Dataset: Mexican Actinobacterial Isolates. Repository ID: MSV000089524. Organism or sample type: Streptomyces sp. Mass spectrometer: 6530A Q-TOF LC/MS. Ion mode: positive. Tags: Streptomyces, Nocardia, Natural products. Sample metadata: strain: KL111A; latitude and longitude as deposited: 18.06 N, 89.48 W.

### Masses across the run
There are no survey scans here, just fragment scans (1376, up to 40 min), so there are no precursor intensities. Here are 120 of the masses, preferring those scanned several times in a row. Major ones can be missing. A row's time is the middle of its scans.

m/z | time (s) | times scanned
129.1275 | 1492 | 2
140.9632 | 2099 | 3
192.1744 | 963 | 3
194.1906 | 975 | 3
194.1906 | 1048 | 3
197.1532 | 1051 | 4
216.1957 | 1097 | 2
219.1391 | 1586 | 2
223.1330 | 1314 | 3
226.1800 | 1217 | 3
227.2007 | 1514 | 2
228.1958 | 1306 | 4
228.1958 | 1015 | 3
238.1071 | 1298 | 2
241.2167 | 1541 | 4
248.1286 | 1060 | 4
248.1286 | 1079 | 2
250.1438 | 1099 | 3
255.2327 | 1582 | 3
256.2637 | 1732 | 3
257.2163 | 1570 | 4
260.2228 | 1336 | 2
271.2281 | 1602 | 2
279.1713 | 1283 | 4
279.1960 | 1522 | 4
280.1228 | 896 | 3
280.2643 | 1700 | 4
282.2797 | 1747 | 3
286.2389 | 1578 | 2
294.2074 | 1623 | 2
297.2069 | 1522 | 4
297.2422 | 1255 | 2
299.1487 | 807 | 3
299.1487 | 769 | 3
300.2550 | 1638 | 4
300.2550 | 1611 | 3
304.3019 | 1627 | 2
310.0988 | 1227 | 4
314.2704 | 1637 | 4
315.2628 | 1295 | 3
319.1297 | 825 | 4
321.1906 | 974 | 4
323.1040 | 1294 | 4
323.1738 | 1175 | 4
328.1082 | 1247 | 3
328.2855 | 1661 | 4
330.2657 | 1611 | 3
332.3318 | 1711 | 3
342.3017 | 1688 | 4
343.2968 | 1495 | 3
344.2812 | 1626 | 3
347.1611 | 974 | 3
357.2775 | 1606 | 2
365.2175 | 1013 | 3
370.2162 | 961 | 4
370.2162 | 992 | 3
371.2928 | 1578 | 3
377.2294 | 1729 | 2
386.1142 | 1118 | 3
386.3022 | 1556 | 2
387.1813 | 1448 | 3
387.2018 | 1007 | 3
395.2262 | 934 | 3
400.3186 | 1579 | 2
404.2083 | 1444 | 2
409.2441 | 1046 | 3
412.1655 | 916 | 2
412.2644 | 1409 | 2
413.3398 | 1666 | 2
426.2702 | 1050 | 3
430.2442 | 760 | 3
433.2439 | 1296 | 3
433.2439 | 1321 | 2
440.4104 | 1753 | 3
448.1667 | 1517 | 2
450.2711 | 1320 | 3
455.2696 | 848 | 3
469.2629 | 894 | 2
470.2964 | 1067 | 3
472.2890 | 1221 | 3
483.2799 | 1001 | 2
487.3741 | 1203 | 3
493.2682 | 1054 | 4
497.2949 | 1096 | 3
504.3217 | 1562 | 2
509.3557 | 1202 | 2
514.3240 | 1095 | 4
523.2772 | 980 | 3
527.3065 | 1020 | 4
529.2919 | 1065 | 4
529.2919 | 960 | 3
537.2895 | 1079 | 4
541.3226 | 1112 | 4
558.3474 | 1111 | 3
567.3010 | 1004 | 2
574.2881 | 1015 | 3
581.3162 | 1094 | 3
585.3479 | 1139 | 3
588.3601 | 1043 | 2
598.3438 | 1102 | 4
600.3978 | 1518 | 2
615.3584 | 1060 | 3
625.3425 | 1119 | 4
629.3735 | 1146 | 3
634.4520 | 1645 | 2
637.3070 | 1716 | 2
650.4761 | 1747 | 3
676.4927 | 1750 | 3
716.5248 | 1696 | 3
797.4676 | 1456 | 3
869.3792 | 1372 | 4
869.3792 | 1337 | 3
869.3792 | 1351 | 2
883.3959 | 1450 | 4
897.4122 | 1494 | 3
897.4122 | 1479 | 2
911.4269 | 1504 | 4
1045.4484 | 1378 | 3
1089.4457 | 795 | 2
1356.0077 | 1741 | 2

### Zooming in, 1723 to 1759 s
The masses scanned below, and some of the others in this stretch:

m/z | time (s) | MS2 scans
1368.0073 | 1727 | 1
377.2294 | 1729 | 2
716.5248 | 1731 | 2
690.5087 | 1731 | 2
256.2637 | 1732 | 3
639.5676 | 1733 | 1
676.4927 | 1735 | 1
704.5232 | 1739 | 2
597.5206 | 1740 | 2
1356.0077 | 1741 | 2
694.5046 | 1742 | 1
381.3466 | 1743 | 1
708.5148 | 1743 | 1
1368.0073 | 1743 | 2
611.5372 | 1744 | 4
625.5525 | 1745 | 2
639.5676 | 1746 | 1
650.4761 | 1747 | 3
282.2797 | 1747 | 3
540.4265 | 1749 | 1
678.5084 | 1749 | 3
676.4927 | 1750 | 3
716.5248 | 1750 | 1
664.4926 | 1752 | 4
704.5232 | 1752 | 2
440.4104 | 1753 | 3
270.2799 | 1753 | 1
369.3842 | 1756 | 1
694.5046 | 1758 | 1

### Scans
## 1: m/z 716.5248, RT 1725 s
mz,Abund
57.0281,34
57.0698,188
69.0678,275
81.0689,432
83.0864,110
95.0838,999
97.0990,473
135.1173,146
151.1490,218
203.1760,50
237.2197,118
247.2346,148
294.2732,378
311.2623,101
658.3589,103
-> Ion C39H75NO8P+, likely [M+NH4]+ of C39H71O8P; structure open. Class: Glycerophospholipids.
Peak assignments:
- 237.2197: C16H29O+
- 151.1490: C11H19+
- 135.1173: C10H15+
- 95.0838: C7H11+
- 83.0864: C6H11+
- 81.0689: C6H9+
- 69.0678: C5H9+
- 57.0698: C4H9+

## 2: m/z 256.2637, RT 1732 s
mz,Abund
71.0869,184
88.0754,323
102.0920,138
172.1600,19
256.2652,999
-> [M+H]+ of C16H33NO; a weak lead is 4-Dodecylmorpholine, CCCCCCCCCCCCN1CCOCC1 or something close to it.
Peak assignments:
- 256.2652: C16H34NO+ (precursor)
- 102.0920: C5H12NO+
- 88.0754: C4H10NO+
- 71.0869: C5H11+

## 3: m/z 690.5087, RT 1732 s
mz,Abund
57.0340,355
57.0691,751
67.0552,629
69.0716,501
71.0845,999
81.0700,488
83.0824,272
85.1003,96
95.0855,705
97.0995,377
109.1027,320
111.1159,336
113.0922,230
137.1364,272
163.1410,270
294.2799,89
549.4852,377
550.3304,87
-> PE 32:1, C37H72NO8P, [M+H]+; phosphatidylethanolamine by its class-specific fragments. Only the total of carbons and double bonds is known.
Peak assignments:
- 549.4852: C35H65O4+
- 294.2799: C19H36NO+
- 111.1159: C8H15+
- 109.1027: C8H13+
- 97.0995: C7H13+
- 95.0855: C7H11+
- 85.1003: C6H13+
- 81.0700: C6H9+
- 71.0845: C5H11+
- 69.0716: C5H9+
- 67.0552: C5H7+
- 57.0691: C4H9+
- 57.0340: C3H5O+

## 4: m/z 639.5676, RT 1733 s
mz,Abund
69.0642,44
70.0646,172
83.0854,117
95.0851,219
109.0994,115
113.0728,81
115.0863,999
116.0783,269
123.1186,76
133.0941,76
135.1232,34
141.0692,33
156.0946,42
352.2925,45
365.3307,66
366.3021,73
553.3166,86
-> Ion formula probably C38H75N2O5+. Class: Carboxylic acids and derivatives.
Peak assignments:
- 366.3021: C22H40NO3+
- 115.0863: C5H11N2O+
- 109.0994: C8H13+
- 95.0851: C7H11+
- 83.0854: C6H11+
- 70.0646: C4H8N+
Ranked candidates for C38H74N2O5 [M+H]+:
- 5-amino-2-(9-decanoyloxytricosanoylamino)pentanoic acid, CCCCCCCCCCCCCCC(CCCCCCCC(=O)NC(CCCN)C(=O)O)OC(=O)CCCCCCCCC: 13%
- 5-amino-2-(9-undecanoyloxydocosanoylamino)pentanoic acid, CCCCCCCCCCCCCC(CCCCCCCC(=O)NC(CCCN)C(=O)O)OC(=O)CCCCCCCCCC: 8%
- 5-amino-2-(9-dodecanoyloxyhenicosanoylamino)pentanoic acid, CCCCCCCCCCCCC(CCCCCCCC(=O)NC(CCCN)C(=O)O)OC(=O)CCCCCCCCCCC: 7%
- 5-amino-2-(7-icosanoyloxytridecanoylamino)pentanoic acid, CCCCCCCCCCCCCCCCCCCC(=O)OC(CCCCCC)CCCCCC(=O)NC(CCCN)C(=O)O: 6%
- CCCCCCCCCCCCCCCCCCC(=O)OC(CCCCCC)CCCCCCC(=O)NC(CCCN)C(=O)O: 4%
- something else: 62%

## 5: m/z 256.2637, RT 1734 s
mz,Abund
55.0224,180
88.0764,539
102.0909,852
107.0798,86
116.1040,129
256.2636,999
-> Ion C16H34NO+, likely [M+H]+ of C16H33NO; structure open.
Peak assignments:
- 256.2636: C16H34NO+ (precursor)
- 102.0909: C5H12NO+
- 88.0764: C4H10NO+

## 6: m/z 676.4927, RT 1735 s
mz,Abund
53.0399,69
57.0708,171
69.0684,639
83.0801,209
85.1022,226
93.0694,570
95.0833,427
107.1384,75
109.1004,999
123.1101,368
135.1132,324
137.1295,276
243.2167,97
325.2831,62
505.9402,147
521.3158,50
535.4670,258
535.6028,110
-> Ion formula probably C36H71NO8P+.
Peak assignments:
- 535.4670: C34H63O4+
- 109.1004: C8H13+
- 93.0694: C7H9+
- 85.1022: C6H13+
- 69.0684: C5H9+
- 57.0708: C4H9+
- 53.0399: C4H5+

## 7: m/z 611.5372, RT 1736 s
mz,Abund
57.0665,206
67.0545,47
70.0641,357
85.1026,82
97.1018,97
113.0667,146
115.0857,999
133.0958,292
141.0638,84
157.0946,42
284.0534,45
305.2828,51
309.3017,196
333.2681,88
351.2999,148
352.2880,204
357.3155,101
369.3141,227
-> Ion C36H71N2O5+, likely [M+H]+ of C36H70N2O5; structure open. Class: Carboxylic acids and derivatives.
Peak assignments:
- 369.3141: C21H41N2O3+
- 351.2999: C21H39N2O2+
- 305.2828: C21H37O+
- 141.0638: C6H9N2O2+
- 133.0958: C5H13N2O2+
- 115.0857: C5H11N2O+
- 97.1018: C7H13+
- 85.1026: C6H13+
- 70.0641: C4H8N+
- 67.0545: C5H7+
Ranked candidates for C36H70N2O5 [M+H]+:
- CCCCCCCCCCCCCC(CC(=O)NC(CCCN)C(=O)O)OC(=O)CCCCCCCCCCCC(C)C (in silico): 8%
- CC(C)CCCCCCCCCCCC(=O)OC(CCCCCCCCCCC(C)C)CC(=O)NC(CCCN)C(=O)O (in silico): 3%
- something else: 89%

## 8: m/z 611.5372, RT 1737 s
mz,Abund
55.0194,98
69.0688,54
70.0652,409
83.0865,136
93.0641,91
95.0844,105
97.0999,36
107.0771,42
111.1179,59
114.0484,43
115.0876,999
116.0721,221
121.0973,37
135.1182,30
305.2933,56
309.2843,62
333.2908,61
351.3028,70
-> Ion C36H71N2O5+, likely [M+H]+ of C36H70N2O5; structure open.
Peak assignments:
- 351.3028: C21H39N2O2+
- 333.2908: C21H37N2O+
- 305.2933: C20H37N2+
- 116.0721: C5H10NO2+
- 115.0876: C5H11N2O+
- 111.1179: C8H15+
- 95.0844: C7H11+
- 93.0641: C2H9N2O2+
- 83.0865: C6H11+
- 70.0652: C4H8N+
- 69.0688: C5H9+
- 55.0194: C3H3O+
Ranked candidates for C36H70N2O5 [M+H]+:
- CCCCCCCCCCCCCC(CC(=O)NC(CCCN)C(=O)O)OC(=O)CCCCCCCCCCCC(C)C (in silico): 9%
- NAOrn 15:0/16:0, CCCCCCCCCCCCCCC(=O)OC(CCCCCCCC)CCCCCCC(=O)NC(CCCN)C(=O)O: 5%
- CC(C)CCCCCCCCCCCC(=O)OC(CCCCCCCCCCC(C)C)CC(=O)NC(CCCN)C(=O)O (in silico): 3%
- something else: 83%

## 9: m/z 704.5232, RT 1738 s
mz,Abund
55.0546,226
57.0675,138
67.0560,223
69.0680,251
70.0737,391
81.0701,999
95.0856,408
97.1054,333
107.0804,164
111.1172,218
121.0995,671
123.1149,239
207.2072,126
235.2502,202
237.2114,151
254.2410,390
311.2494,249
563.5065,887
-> [M+H]+ of PE 33:1, C38H74NO8P (rule-based lipid annotation).
Peak assignments:
- 563.5065: C36H67O4+
- 123.1149: C9H15+
- 121.0995: C9H13+
- 111.1172: C8H15+
- 95.0856: C7H11+
- 81.0701: C6H9+
- 69.0680: C5H9+
- 55.0546: C4H7+

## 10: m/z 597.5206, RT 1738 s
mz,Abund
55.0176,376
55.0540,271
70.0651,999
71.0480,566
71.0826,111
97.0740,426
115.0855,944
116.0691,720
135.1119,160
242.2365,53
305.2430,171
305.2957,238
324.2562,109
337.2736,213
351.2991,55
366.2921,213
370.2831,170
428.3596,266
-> Ion C35H69N2O5+, likely [M+H]+ of C35H68N2O5; structure open. Class: Carboxylic acids and derivatives.
Peak assignments:
- 351.2991: C21H39N2O2+
- 337.2736: C21H37O3+
- 305.2957: C20H37N2+
- 135.1119: C5H15N2O2+
- 116.0691: C5H10NO2+
- 115.0855: C5H11N2O+
- 97.0740: C5H9N2+
- 71.0480: C4H7O+
- 70.0651: C4H8N+
- 55.0540: C4H7+
- 55.0176: C3H3O+
Ranked candidates for C35H68N2O5 [M+H]+:
- 5-amino-2-(9-undecanoyloxynonadecanoylamino)pentanoic acid, CCCCCCCCCCC(=O)OC(CCCCCCCCCC)CCCCCCCC(=O)NC(CCCN)C(=O)O: 27%
- 5-amino-2-(9-dodecanoyloxyoctadecanoylamino)pentanoic acid, CCCCCCCCCCCC(=O)OC(CCCCCCCCC)CCCCCCCC(=O)NC(CCCN)C(=O)O: 11%
- 5-amino-2-(9-decanoyloxyicosanoylamino)pentanoic acid, CCCCCCCCCCCC(CCCCCCCC(=O)NC(CCCN)C(=O)O)OC(=O)CCCCCCCCC: 9%
- 5-amino-2-(7-icosanoyloxydecanoylamino)pentanoic acid, CCCCCCCCCCCCCCCCCCCC(=O)OC(CCC)CCCCCC(=O)NC(CCCN)C(=O)O: 7%
- CCCCCCCCCCCCC(=O)OC(CCCCCCCC)CCCCCCCC(=O)NC(CCCN)C(=O)O: 6%
- something else: 40%

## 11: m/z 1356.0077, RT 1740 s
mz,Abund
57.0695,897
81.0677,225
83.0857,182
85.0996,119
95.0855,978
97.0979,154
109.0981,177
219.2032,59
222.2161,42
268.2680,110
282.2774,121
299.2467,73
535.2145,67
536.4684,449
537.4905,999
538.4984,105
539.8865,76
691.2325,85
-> Ion formula C72H145N2O16P2+; adduct and structure open. Class: Glycerophospholipids. Another ion of the same compound would help confirm this.
Peak assignments:
- 282.2774: C18H36NO+
- 95.0855: C7H11+
- 85.0996: C6H13+
- 83.0857: C6H11+
- 57.0695: C4H9+

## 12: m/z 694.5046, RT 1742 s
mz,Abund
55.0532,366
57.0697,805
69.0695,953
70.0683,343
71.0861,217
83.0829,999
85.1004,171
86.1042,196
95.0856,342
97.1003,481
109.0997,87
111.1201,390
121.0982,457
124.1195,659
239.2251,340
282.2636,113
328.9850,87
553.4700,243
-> Ion formula probably C36H73NO9P+.
Peak assignments:
- 553.4700: C34H66O3P+
- 109.0997: C8H13+
- 97.1003: C7H13+
- 95.0856: C7H11+
- 85.1004: C6H13+
- 71.0861: C5H11+
- 69.0695: C5H9+
- 57.0697: C4H9+
- 55.0532: C4H7+

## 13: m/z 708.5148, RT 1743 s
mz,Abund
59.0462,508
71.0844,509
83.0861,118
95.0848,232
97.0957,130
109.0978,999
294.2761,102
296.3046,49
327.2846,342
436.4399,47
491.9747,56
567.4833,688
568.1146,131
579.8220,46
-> Low-mass fragments fit 83.0861 C6H11+, 71.0844 C5H11+. Formula: undetermined. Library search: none.

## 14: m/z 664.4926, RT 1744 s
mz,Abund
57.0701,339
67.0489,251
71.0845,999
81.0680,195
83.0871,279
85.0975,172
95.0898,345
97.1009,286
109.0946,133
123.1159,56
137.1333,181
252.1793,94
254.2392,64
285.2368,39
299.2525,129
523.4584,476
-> Probably PE 30:0, C35H70NO8P, as [M+H]+.
Peak assignments:
- 252.1793: C11H26NO5+
- 137.1333: C10H17+
- 123.1159: C9H15+
- 97.1009: C7H13+
- 83.0871: C6H11+
- 81.0680: C6H9+
- 71.0845: C5H11+
- 57.0701: C4H9+

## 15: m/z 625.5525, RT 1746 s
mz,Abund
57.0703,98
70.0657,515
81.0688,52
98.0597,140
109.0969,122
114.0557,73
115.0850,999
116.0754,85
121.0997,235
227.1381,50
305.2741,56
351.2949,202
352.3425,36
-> Ion C37H73N2O5+, likely [M+H]+ of C37H72N2O5; structure open. Class: Carboxylic acids and derivatives. A better scan would help confirm this.
Peak assignments:
- 227.1381: C11H19N2O3+
- 121.0997: C9H13+
- 115.0850: C5H11N2O+
- 114.0557: C5H8NO2+
- 98.0597: C5H8NO+
- 81.0688: C6H9+
- 70.0657: C4H8N+
- 57.0703: C4H9+
Ranked candidates for C37H72N2O5 [M+H]+:
- Ornithine-containing lipid, CC(C)CCCCCCCCCCCC(=O)OC(CCCCCCCCCCCC(C)C)CC(=O)NC(CCCN)C(=O)O: 12%
- 5-amino-2-(9-decanoyloxydocosanoylamino)pentanoic acid, CCCCCCCCCCCCCC(CCCCCCCC(=O)NC(CCCN)C(=O)O)OC(=O)CCCCCCCCC: 3%
- CCCCCCCCCCCCCCCC(=O)OC(CCCCCCCC)CCCCCCC(=O)NC(CCCN)C(=O)O: 3%
- something else: 82%

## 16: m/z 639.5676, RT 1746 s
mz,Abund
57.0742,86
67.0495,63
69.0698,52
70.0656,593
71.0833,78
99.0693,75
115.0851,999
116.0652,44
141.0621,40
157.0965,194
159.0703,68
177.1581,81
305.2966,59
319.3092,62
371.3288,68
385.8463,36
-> [M+H]+ of C38H74N2O5; a weak lead is 5-amino-2-(7-henicosanoyloxydodecanoylamino)pentanoic acid, CCCCCCCCCCCCCCCCCCCCC(=O)OC(CCCCC)CCCCCC(=O)NC(CCCN)C(=O)O or something close to it.
Peak assignments:
- 371.3288: C21H43N2O3+
- 319.3092: C21H39N2+
- 305.2966: C20H37N2+
- 177.1581: C8H21N2O2+
- 157.0965: C7H13N2O2+
- 115.0851: C5H11N2O+
- 70.0656: C4H8N+
- 69.0698: C5H9+

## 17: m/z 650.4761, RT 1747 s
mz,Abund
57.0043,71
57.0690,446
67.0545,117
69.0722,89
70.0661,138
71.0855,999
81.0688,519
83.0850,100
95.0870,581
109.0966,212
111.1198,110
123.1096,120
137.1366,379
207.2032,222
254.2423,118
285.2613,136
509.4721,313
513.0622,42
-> Ion formula probably C34H69NO8P+. Class: Glycerophospholipids.
Peak assignments:
- 95.0870: C7H11+
- 83.0850: C6H11+
- 81.0688: C6H9+
- 71.0855: C5H11+
- 70.0661: C4H8N+
- 67.0545: C5H7+
- 57.0690: C4H9+

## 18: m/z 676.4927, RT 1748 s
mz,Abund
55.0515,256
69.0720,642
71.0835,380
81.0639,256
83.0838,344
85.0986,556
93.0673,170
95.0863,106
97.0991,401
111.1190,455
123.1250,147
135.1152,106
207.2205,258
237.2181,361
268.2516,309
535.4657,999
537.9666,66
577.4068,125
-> Fragments are those of a phosphatidylethanolamine. Mass fits PE 31:1, C36H70NO8P, as [M+H]+. Sum composition; the individual chains are not resolved.
Peak assignments:
- 237.2181: C16H29O+
- 135.1152: C10H15+
- 97.0991: C7H13+
- 95.0863: C7H11+
- 83.0838: C6H11+
- 71.0835: C5H11+

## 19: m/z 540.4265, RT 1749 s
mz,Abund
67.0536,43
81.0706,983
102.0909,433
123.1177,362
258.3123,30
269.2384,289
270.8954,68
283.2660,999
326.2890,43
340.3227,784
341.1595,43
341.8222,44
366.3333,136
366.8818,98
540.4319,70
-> Ion C31H58NO6+, likely [M+H]+ of C31H57NO6; structure open.
Peak assignments:
- 366.3333: C23H44NO2+
- 340.3227: C21H42NO2+
- 123.1177: C9H15+
- 102.0909: C5H12NO+
- 81.0706: C6H9+
- 67.0536: C5H7+
Ranked candidates for C31H57NO6 [M+H]+:
- CCCCCCCCCCCCCCCC(=O)OCCN1C(C)(C)CC(OC(=O)CCC(=O)O)CC1(C)C (in silico): 18%
- something else: 82%

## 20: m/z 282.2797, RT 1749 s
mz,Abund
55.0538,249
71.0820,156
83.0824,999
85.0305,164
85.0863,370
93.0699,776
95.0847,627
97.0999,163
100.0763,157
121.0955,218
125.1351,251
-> Ion formula C18H36NO+; adduct and structure open. Possibly formed in the source. Some main peaks are unassigned, so the spectrum may be mixed.

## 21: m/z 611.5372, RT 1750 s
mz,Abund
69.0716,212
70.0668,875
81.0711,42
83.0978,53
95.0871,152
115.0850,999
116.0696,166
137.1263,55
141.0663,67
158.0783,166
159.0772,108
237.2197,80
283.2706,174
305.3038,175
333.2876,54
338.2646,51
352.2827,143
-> Ion C36H71N2O5+, likely [M+H]+ of C36H70N2O5; structure open. Class: Carboxylic acids and derivatives.
Peak assignments:
- 352.2827: C21H38NO3+
- 338.2646: C20H36NO3+
- 333.2876: C21H37N2O+
- 283.2706: C17H35N2O+
- 237.2197: C16H29O+
- 159.0772: C6H11N2O3+
- 141.0663: C6H9N2O2+
- 116.0696: C5H10NO2+
- 115.0850: C5H11N2O+
- 95.0871: C7H11+
- 81.0711: C6H9+
- 70.0668: C4H8N+
Ranked candidates for C36H70N2O5 [M+H]+:
- CCCCCCCCCCCCCC(CC(=O)NC(CCCN)C(=O)O)OC(=O)CCCCCCCCCCCC(C)C (in silico): 9%
- NAOrn 15:0/16:0, CCCCCCCCCCCCCCC(=O)OC(CCCCCCCC)CCCCCCC(=O)NC(CCCN)C(=O)O: 5%
- CC(C)CCCCCCCCCCCC(=O)OC(CCCCCCCCCCC(C)C)CC(=O)NC(CCCN)C(=O)O (in silico): 3%
- something else: 83%

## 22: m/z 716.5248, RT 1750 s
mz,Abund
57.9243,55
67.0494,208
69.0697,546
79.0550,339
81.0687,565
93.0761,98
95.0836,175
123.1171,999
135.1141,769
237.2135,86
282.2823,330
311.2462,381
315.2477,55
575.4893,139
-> Ion formula probably C39H75NO8P+. Class: Glycerophospholipids.
Peak assignments:
- 123.1171: C9H15+
- 95.0836: C7H11+
- 81.0687: C6H9+
- 79.0550: C6H7+
- 69.0697: C5H9+
Ranked candidates for C39H71O8P [M+NH4]+:
- CCCCC=CCCCCCCCC(=O)OCC(COP(=O)(O)OC)OC(=O)CCCCCCCCCC=CCC=CCCCCCC: 10%
- CCCCC=CCCCCCCCC(=O)OCC(COP(=O)(O)OCC)OC(=O)CCCCCCCCCC=CCC=CCCCCC: 6%
- something else: 84%

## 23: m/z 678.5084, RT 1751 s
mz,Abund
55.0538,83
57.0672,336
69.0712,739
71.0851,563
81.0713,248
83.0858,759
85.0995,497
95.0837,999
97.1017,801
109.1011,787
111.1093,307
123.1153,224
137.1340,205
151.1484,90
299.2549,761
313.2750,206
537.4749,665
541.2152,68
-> Ion C36H73NO8P+, likely [M+NH4]+ of C36H69O8P; structure open. Class: Glycerophospholipids. A better scan would help confirm this.
Peak assignments:
- 313.2750: C19H37O3+
- 299.2549: C18H35O3+
- 151.1484: C11H19+
- 137.1340: C10H17+
- 123.1153: C9H15+
- 109.1011: C8H13+
- 97.1017: C7H13+
- 95.0837: C7H11+
- 85.0995: C6H13+
- 83.0858: C6H11+
- 81.0713: C6H9+
- 71.0851: C5H11+
- 69.0712: C5H9+
- 55.0538: C4H7+

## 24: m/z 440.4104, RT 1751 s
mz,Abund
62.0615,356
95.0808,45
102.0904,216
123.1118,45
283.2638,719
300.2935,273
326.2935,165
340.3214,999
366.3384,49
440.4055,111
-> Ion C27H54NO3+, likely [M+H]+ of C27H53NO3; structure open.
Peak assignments:
- 440.4055: C27H54NO3+ (precursor)
- 366.3384: C23H44NO2+ (loss of C4H10O)
- 340.3214: C21H42NO2+
- 283.2638: C18H35O2+
- 102.0904: C5H12NO+
- 62.0615: C2H8NO+
Ranked candidates for C27H53NO3 [M+H]+:
- CCCCCCCCCCCCCCCC(=O)OCCN1C(C)(C)CC(O)CC1(C)C (in silico): 20%
- something else: 80%

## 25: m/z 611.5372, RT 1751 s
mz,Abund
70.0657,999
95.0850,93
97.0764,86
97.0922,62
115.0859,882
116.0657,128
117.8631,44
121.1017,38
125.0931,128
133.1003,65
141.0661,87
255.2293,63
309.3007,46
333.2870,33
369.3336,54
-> Ion formula probably C36H71N2O5+.
Peak assignments:
- 369.3336: C23H45O3+
- 255.2293: C16H31O2+
- 141.0661: C6H9N2O2+
- 133.1003: C10H13+
- 115.0859: C5H11N2O+
- 97.0764: C5H9N2+
- 95.0850: C7H11+
- 70.0657: C4H8N+

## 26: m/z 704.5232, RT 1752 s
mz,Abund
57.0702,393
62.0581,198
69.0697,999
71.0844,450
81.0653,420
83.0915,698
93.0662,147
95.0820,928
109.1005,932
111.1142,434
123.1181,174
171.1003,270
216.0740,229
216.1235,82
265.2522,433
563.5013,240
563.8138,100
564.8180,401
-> Ion C38H75NO8P+, likely [M+H]+ of C38H74NO8P; structure open. Class: Glycerophospholipids.
Peak assignments:
- 563.5013: C36H67O4+
- 265.2522: C18H33O+
- 216.1235: C10H18NO4+
- 171.1003: C9H15O3+
- 123.1181: C9H15+
- 109.1005: C8H13+
- 71.0844: C5H11+
- 69.0697: C5H9+
- 62.0581: C2H8NO+
- 57.0702: C4H9+
Ranked candidates for C38H74NO8P [M+H]+:
- CCCCCCCCCCCCCCCC(=O)OCC(COP(=O)(O)OCCN)OC(=O)CCCCCCCC1CC1CCCCCC: 13%
- something else: 87%

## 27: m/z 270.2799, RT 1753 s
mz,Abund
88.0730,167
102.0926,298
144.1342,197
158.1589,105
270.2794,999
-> Ion C17H36NO+, likely [M+H]+ of C17H35NO; structure open.

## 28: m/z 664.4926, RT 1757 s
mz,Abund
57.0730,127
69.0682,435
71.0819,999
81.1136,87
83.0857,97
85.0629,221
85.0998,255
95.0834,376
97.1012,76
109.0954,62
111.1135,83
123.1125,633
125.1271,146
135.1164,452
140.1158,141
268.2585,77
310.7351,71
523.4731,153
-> Ion formula C35H71NO8P+; adduct and structure open. Some main peaks are unassigned, so the spectrum may be mixed.

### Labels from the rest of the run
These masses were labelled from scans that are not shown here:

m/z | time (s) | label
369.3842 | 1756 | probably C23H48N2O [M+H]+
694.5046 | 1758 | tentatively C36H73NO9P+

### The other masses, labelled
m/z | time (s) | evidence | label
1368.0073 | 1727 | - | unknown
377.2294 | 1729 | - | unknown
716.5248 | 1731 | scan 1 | probably C39H71O8P [M+NH4]+
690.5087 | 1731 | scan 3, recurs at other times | PE 32:1, C37H72NO8P [M+H]+ (perhaps background, or a peak's tail)
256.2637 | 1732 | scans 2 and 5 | tentatively 4-Dodecylmorpholine or an isomer, C16H33NO [M+H]+, usually a lab contaminant
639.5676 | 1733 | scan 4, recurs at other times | tentatively C38H75N2O5+ (perhaps background, or a peak's tail)
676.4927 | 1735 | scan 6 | tentatively C36H71NO8P+
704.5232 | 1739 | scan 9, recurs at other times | PE 33:1, C38H74NO8P [M+H]+ (perhaps background, or a peak's tail)
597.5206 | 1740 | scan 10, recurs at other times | probably C35H68N2O5 [M+H]+ (perhaps background, or a peak's tail)
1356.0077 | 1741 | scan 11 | probably C72H145N2O16P2+
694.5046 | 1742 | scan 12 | tentatively C36H73NO9P+
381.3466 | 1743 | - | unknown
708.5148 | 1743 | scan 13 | unknown
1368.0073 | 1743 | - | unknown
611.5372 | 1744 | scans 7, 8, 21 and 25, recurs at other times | probably C36H70N2O5 [M+H]+ (perhaps background, or a peak's tail)
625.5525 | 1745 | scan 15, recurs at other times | probably C37H72N2O5 [M+H]+ (perhaps background, or a peak's tail)
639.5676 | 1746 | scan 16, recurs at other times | tentatively 5-amino-2-(7-henicosanoyloxydodecanoylamino)pentanoic acid or an isomer, C38H74N2O5 [M+H]+ (perhaps background, or a peak's tail)
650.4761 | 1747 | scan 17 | tentatively C34H69NO8P+
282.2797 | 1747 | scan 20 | probably C18H36NO+ (the spectrum may be mixed)
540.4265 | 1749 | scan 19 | probably C31H57NO6 [M+H]+
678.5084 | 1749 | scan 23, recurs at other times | probably C36H69O8P [M+NH4]+ (perhaps background, or a peak's tail)
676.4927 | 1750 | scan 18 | PE 31:1, C36H70NO8P [M+H]+
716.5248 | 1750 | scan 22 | tentatively C39H75NO8P+
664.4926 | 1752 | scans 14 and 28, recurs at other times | likely PE 30:0, C35H70NO8P [M+H]+ (perhaps background, or a peak's tail)
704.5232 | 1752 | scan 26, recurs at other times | probably C38H74NO8P [M+H]+ (perhaps background, or a peak's tail)
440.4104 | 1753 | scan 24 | probably C27H53NO3 [M+H]+
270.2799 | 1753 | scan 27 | probably C17H35NO [M+H]+